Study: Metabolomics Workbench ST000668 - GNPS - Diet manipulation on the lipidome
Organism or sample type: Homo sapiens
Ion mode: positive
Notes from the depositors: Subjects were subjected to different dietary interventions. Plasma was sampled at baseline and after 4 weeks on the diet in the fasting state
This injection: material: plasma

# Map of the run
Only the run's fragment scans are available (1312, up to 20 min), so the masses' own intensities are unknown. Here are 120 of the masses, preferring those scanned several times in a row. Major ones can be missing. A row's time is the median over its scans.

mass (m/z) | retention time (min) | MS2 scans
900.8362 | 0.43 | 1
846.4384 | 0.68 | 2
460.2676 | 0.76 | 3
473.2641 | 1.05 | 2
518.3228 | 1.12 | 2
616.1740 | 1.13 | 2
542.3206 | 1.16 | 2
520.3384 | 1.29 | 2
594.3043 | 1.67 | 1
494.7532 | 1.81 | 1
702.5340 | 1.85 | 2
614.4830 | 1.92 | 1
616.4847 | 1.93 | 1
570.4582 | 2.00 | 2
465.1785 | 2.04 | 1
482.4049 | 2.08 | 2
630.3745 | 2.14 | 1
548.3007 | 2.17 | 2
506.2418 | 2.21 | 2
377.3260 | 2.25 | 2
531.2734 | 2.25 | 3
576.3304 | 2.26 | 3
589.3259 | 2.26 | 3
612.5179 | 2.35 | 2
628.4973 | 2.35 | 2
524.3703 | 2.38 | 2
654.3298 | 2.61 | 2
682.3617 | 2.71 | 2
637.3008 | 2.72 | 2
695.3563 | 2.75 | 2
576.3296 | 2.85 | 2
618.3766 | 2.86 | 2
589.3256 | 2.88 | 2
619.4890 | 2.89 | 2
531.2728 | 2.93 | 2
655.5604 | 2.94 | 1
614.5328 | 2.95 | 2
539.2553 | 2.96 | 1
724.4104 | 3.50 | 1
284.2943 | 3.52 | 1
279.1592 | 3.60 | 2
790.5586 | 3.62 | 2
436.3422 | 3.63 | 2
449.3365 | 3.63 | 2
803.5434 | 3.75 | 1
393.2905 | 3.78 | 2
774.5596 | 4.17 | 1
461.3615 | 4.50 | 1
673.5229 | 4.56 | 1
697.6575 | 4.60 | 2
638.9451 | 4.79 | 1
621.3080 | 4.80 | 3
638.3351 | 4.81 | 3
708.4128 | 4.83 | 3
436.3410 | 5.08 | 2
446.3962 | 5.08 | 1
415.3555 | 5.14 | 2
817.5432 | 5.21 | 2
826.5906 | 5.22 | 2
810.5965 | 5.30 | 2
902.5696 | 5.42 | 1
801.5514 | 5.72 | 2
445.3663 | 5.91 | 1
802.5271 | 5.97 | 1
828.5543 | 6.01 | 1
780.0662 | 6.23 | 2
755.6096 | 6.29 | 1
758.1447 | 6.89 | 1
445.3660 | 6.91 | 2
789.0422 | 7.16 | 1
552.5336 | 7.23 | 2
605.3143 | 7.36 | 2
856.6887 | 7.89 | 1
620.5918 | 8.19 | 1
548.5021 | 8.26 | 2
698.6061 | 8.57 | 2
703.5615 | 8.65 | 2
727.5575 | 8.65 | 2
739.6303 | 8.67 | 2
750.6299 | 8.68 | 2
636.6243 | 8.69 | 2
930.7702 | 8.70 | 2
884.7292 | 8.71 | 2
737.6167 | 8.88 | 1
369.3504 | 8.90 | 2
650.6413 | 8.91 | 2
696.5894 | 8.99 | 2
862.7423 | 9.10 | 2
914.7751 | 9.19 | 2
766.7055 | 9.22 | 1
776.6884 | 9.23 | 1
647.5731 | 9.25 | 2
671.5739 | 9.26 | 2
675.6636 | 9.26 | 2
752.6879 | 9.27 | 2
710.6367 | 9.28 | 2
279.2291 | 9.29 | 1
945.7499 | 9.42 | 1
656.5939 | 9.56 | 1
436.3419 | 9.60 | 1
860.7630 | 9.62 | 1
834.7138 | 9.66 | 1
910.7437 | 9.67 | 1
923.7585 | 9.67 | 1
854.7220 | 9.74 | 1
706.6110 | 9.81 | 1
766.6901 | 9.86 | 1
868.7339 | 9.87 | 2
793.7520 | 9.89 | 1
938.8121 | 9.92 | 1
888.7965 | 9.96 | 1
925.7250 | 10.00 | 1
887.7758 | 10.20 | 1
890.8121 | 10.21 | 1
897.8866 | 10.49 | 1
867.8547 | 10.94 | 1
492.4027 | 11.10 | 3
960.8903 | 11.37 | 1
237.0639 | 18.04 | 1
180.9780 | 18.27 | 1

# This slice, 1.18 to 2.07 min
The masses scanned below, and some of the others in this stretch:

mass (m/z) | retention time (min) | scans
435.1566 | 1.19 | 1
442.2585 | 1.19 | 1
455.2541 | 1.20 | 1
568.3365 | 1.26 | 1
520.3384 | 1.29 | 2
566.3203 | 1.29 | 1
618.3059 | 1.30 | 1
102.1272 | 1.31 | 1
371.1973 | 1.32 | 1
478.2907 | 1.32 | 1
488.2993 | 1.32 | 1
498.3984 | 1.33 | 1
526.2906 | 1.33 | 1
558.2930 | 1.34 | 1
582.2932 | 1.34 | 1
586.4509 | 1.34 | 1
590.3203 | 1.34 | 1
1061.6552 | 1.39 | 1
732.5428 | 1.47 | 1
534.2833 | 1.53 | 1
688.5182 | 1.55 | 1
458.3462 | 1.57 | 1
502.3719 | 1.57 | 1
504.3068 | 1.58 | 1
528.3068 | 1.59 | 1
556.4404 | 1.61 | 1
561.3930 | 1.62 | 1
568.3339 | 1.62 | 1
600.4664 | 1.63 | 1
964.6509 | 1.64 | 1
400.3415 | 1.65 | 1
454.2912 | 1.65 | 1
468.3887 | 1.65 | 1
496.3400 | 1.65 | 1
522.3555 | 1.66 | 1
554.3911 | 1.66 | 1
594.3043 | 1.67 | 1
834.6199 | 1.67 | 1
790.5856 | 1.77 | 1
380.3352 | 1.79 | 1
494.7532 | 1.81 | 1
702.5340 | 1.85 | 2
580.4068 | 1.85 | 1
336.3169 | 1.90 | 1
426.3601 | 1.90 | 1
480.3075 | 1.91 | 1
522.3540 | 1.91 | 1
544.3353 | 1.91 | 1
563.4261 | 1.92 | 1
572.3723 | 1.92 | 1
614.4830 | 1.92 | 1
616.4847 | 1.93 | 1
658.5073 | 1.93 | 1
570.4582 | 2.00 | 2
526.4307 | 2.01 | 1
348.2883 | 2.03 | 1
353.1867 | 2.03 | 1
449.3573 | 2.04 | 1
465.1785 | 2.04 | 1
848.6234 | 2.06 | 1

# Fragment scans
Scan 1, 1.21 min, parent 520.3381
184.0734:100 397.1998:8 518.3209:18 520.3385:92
Likely formula C26H50NO7P ([M+H]+, ion C26H51NO7P+). (p = 0.81). Likely class: Glycerophospholipids.
Peak formulas, by exact mass:
184.0734 C5H15NO4P+
520.3385 C26H51NO7P+ (precursor)

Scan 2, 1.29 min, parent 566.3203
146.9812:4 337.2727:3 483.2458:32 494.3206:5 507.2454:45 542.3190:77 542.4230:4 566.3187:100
Ion formula C28H50NNaO7P+; adduct and structure open.

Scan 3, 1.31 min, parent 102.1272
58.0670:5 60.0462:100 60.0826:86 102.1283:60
Tentative composition C6H16N+. Much of the strong signal is not assigned to this ion.

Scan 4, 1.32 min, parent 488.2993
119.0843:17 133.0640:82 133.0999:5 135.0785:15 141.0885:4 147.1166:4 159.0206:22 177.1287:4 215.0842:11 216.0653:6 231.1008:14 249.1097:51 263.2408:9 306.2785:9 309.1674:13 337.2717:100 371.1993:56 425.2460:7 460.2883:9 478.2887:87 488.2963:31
Tentative composition C28H42NO6+. This spectrum alone may not be enough to confirm it. (p = 0.68).
Peak formulas, by exact mass:
133.0640 C9H9O+
147.1166 C11H15+
177.1287 C12H17O+
215.0842 C17H11+
216.0653 C12H10NO3+
231.1008 C14H15O3+
306.2785 C20H36NO+ loss of C8H6O5
337.2717 C21H37O3+ loss of C7H5NO3
371.1993 C26H27O2+
488.2963 C28H42NO6+ (precursor)

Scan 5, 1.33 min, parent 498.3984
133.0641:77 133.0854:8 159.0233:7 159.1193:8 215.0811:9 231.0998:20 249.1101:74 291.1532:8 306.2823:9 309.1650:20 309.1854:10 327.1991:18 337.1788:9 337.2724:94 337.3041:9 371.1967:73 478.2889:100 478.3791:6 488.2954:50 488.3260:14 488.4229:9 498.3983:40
Ion formula C25H56NO8+; adduct and structure open. This scan alone may not settle the call. Much of the strong signal is not assigned to this ion.

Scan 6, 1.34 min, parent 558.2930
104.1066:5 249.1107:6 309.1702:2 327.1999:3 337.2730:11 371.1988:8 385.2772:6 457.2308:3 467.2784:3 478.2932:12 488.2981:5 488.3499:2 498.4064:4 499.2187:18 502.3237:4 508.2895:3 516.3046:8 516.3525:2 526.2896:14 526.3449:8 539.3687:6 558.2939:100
Comes out with scan 1, and the two masses fit one molecule, C26H50NO7P, as [M+H]+ there and [M+K]+ here. So this ion is probably C26H50KNO7P+.

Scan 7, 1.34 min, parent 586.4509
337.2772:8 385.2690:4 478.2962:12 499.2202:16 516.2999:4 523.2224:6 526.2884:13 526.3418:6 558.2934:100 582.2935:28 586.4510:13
Tentative composition C29H64NO10+. This scan alone may not settle the call. Much of the strong signal is not assigned to this ion.

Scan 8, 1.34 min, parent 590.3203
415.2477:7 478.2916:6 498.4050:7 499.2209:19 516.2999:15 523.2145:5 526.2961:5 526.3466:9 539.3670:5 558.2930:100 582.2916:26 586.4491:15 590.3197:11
Tentative composition C30H50NNaO7P+. (p = 0.79). Likely class: Glycerophospholipids. This scan alone may not settle the call.
Peak formulas, by exact mass:
526.2961 C27H45NO7P+ loss of C3H5Na
558.2930 C29H46NNaO6P+ loss of CH4O
590.3197 C30H50NNaO7P+ (precursor)

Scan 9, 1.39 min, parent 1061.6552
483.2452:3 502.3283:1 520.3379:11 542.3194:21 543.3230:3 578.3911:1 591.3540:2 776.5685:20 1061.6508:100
Tentative composition C52H100N2NaO14P2+. This scan alone may not settle the call.

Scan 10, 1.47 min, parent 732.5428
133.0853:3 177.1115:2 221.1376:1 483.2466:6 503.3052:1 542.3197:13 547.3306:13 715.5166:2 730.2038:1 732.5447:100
Tentative composition C36H78NO13+. (p = 0.64). Likely class: Organooxygen compounds.
Peak formulas, by exact mass:
133.0853 C6H13O3+
177.1115 C8H17O4+
221.1376 C10H21O5+
503.3052 C22H47O12+
547.3306 C24H51O13+ loss of C12H27N
715.5166 C36H75O13+ loss of NH3
732.5447 C36H78NO13+ (precursor)
Structure candidates for C36H74O13 [M+NH4]+, most likely first:
CCCCCCCCCCCCOCCOCCOCCOCCOCCOCCOCCOCCOCCOCCOCCOCCO (0.30)
something else (0.70)

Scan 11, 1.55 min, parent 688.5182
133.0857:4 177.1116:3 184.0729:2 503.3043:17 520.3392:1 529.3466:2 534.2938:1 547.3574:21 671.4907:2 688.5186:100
Tentative composition C34H74NO12+. (p = 0.70).
Peak formulas, by exact mass:
133.0857 C6H13O3+
177.1116 C8H17O4+
503.3043 C22H47O12+ loss of C12H27N
671.4907 C34H71O12+ loss of NH3
688.5186 C34H74NO12+ (precursor)
Structure candidates for C34H70O12 [M+NH4]+, most likely first:
CCCCCCCCCCCCOCCOCCOCCOCCOCCOCCOCCOCCOCCOCCOCCO (0.19)
CCCCCCCCCOCCOCCOCCOCCOCCOCCOCCOCCOCCOCCOCCOCCC (0.08)
CCCCCCCCOCCOCCOCCOCCOCCOCCOCCOCCOCCOCCOCCOCCCC (0.03)
something else (0.70)

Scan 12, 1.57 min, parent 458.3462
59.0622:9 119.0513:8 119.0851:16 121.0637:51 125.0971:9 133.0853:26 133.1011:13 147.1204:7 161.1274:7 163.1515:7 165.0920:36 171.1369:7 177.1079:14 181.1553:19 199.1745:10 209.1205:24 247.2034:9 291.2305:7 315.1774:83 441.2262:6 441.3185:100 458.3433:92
By mass alone: 133.1011 C10H13+, 125.0971 C8H13O+, 119.0851 C9H11+. Formula: undetermined. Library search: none.

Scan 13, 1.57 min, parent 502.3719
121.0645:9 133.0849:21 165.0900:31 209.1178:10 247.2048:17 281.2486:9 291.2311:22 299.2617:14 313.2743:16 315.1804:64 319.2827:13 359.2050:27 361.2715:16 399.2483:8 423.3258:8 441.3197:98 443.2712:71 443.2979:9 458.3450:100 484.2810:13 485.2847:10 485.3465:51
Tentative composition C27H52NO7+. (p = 0.77).
Peak formulas, by exact mass:
121.0645 C8H9O+
165.0900 C10H13O2+
209.1178 C12H17O3+
247.2048 C17H27O+
281.2486 C18H33O2+
313.2743 C19H37O3+ loss of C8H15NO4
315.1804 C16H27O6+ loss of C11H25NO
319.2827 C18H39O4+ loss of C9H13NO3
359.2050 C18H31O7+ loss of C9H21N
441.3197 C25H45O6+ loss of C2H7NO
443.2979 C24H43O7+ loss of C3H9N
458.3450 C25H48NO6+ loss of C2H4O
485.3465 C27H49O7+ loss of NH3

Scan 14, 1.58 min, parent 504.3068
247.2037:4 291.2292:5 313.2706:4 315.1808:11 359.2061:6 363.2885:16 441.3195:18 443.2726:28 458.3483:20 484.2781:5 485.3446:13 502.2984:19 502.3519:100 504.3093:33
Tentative composition C25H47NO7P+. Much of the strong signal is not assigned to this ion.

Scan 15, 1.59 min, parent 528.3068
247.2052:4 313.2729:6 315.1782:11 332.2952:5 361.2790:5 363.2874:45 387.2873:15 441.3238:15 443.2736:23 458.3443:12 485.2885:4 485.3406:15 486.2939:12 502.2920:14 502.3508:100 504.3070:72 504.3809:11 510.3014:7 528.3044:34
Ion formula C27H47NO7P+; adduct and structure open. This scan alone may not settle the call.

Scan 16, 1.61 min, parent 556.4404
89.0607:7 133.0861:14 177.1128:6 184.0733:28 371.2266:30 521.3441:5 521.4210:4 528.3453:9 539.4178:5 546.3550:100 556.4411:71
Ion formula C28H62NO9+; adduct and structure open.

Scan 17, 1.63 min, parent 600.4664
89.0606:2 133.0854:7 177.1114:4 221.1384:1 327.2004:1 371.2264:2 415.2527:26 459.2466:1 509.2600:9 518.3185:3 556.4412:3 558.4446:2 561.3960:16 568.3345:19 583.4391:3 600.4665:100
[M+NH4]+ of C30H62O10; a weak lead is Polidocanol, CCCCCCCCCCCCOCCOCCOCCOCCOCCOCCOCCOCCOCCO or something close to it.

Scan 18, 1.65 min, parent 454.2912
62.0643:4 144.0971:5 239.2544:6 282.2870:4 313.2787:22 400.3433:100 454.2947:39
Ion formula C21H45NO7P+; adduct and structure open. This scan alone may not settle the call. Much of the strong signal is not assigned to this ion.

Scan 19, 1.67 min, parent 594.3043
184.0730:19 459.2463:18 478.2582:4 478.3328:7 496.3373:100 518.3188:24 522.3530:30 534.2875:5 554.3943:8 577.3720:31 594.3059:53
Tentative composition C29H49NNaO8S+.

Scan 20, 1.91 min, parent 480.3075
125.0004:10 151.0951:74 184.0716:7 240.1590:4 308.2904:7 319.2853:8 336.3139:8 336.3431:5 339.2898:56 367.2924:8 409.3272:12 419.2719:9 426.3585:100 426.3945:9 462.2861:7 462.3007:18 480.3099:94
Ion formula C23H47NO7P+; adduct and structure open. This scan alone may not settle the call.

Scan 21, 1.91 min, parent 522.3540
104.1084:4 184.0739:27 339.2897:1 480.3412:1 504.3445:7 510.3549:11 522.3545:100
lysophosphatidylcholine; LPC 18:1; C26H52NO7P; [M+H]+.
Peak formulas, by exact mass:
184.0739 C5H15NO4P+
339.2897 C21H39O3+ loss of C5H14NO4P
504.3445 C26H51NO6P+ loss of H2O
522.3545 C26H53NO7P+ (precursor)

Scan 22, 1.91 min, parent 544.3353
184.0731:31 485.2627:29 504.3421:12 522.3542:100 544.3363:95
Appears at about the same time as scan 21, and the two masses fit one molecule, C26H52NO7P, as [M+H]+ there and [M+Na]+ here. The ion is then C26H52NNaO7P+.

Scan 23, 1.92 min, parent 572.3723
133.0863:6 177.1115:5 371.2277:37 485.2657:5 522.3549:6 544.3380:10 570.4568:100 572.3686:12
Tentative composition C30H55NO7P+. This scan alone may not settle the call. Much of the strong signal is not assigned to this ion.

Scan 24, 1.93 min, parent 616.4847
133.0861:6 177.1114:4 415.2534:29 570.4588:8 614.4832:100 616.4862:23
Tentative composition C31H68NO10+. The selected precursor is its M+2 isotope peak. (p = 0.54)

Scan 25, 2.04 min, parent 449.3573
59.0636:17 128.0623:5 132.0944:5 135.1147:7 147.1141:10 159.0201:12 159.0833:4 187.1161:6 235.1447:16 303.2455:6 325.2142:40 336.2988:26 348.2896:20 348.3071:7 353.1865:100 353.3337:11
Tentative composition C28H49O4+. This scan alone may not settle the call. Much of the strong signal is not assigned to this ion.

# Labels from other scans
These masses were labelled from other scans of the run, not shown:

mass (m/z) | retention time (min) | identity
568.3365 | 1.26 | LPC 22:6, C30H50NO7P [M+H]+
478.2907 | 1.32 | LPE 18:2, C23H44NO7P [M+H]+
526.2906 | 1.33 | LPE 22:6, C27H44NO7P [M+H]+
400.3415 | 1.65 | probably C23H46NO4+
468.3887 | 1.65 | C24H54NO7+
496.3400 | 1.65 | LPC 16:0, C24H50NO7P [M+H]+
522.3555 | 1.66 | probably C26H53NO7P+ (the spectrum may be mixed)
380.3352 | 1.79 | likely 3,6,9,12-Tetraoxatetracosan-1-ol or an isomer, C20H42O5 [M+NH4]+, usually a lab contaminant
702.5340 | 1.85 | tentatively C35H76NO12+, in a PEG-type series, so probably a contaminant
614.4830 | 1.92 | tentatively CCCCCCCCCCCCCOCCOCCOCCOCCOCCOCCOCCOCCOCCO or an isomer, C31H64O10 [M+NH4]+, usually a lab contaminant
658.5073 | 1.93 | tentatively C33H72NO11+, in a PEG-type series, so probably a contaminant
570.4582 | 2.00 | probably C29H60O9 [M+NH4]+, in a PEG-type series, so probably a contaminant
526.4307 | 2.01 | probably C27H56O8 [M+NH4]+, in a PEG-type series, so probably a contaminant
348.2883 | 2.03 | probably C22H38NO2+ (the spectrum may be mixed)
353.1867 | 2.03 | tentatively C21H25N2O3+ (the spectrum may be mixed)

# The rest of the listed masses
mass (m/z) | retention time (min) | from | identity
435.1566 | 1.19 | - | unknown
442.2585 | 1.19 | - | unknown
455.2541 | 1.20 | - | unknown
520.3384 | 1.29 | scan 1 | probably C26H50NO7P [M+H]+
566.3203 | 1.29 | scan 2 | probably C28H50NNaO7P+
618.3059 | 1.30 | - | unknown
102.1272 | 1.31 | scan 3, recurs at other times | tentatively C6H16N+ (the spectrum may be mixed) (perhaps background, or a peak's tail)
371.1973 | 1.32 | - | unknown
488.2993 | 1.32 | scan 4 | tentatively C28H42NO6+
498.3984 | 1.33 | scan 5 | probably C25H56NO8+ (the spectrum may be mixed)
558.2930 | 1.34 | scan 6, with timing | probably [M+K]+ of the molecule that gives 520.3384 (C26H50NO7P)
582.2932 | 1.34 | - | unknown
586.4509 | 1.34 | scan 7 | tentatively C29H64NO10+ (the spectrum may be mixed)
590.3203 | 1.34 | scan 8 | tentatively C30H50NNaO7P+
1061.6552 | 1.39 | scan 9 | tentatively C52H100N2NaO14P2+
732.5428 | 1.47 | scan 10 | tentatively C36H78NO13+
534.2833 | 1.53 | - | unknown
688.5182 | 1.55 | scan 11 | tentatively C34H74NO12+
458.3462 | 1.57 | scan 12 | unknown
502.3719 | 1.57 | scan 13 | tentatively C27H52NO7+
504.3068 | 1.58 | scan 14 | tentatively C25H47NO7P+ (the spectrum may be mixed)
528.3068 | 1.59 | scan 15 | probably C27H47NO7P+
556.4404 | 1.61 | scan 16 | probably C28H62NO9+
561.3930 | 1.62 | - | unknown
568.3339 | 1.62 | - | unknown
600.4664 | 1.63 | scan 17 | tentatively Polidocanol or an isomer, C30H62O10 [M+NH4]+, usually a lab contaminant
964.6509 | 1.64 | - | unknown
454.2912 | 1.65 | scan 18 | probably C21H45NO7P+ (the spectrum may be mixed)
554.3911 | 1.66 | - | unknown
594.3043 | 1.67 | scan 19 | tentatively C29H49NNaO8S+
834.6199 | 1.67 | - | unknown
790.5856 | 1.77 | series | probably a PEG-type polymer or detergent, in a series with steps of C2H4O
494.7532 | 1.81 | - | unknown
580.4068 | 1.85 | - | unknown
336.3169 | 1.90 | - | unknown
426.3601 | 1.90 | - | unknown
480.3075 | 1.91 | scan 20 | probably C23H47NO7P+
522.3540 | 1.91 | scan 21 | LPC 18:1, C26H52NO7P [M+H]+
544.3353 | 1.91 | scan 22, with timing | probably [M+Na]+ of the molecule that gives 522.3540 (LPC 18:1)
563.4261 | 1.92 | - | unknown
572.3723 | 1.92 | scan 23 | tentatively C30H55NO7P+ (the spectrum may be mixed)
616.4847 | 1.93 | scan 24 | perhaps an isotope peak of C31H68NO10+
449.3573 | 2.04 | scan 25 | tentatively C28H49O4+ (the spectrum may be mixed)
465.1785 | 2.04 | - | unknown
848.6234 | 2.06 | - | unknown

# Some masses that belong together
- At 1.29 min, 2 masses probably come from one molecule, C26H50NO7P: 520.3384 [M+H]+ and 558.2930 [M+K]+.
- At 1.91 min, 2 masses probably come from one molecule, LPC 18:1 (C26H52NO7P): 522.3540 [M+H]+ and 544.3353 [M+Na]+.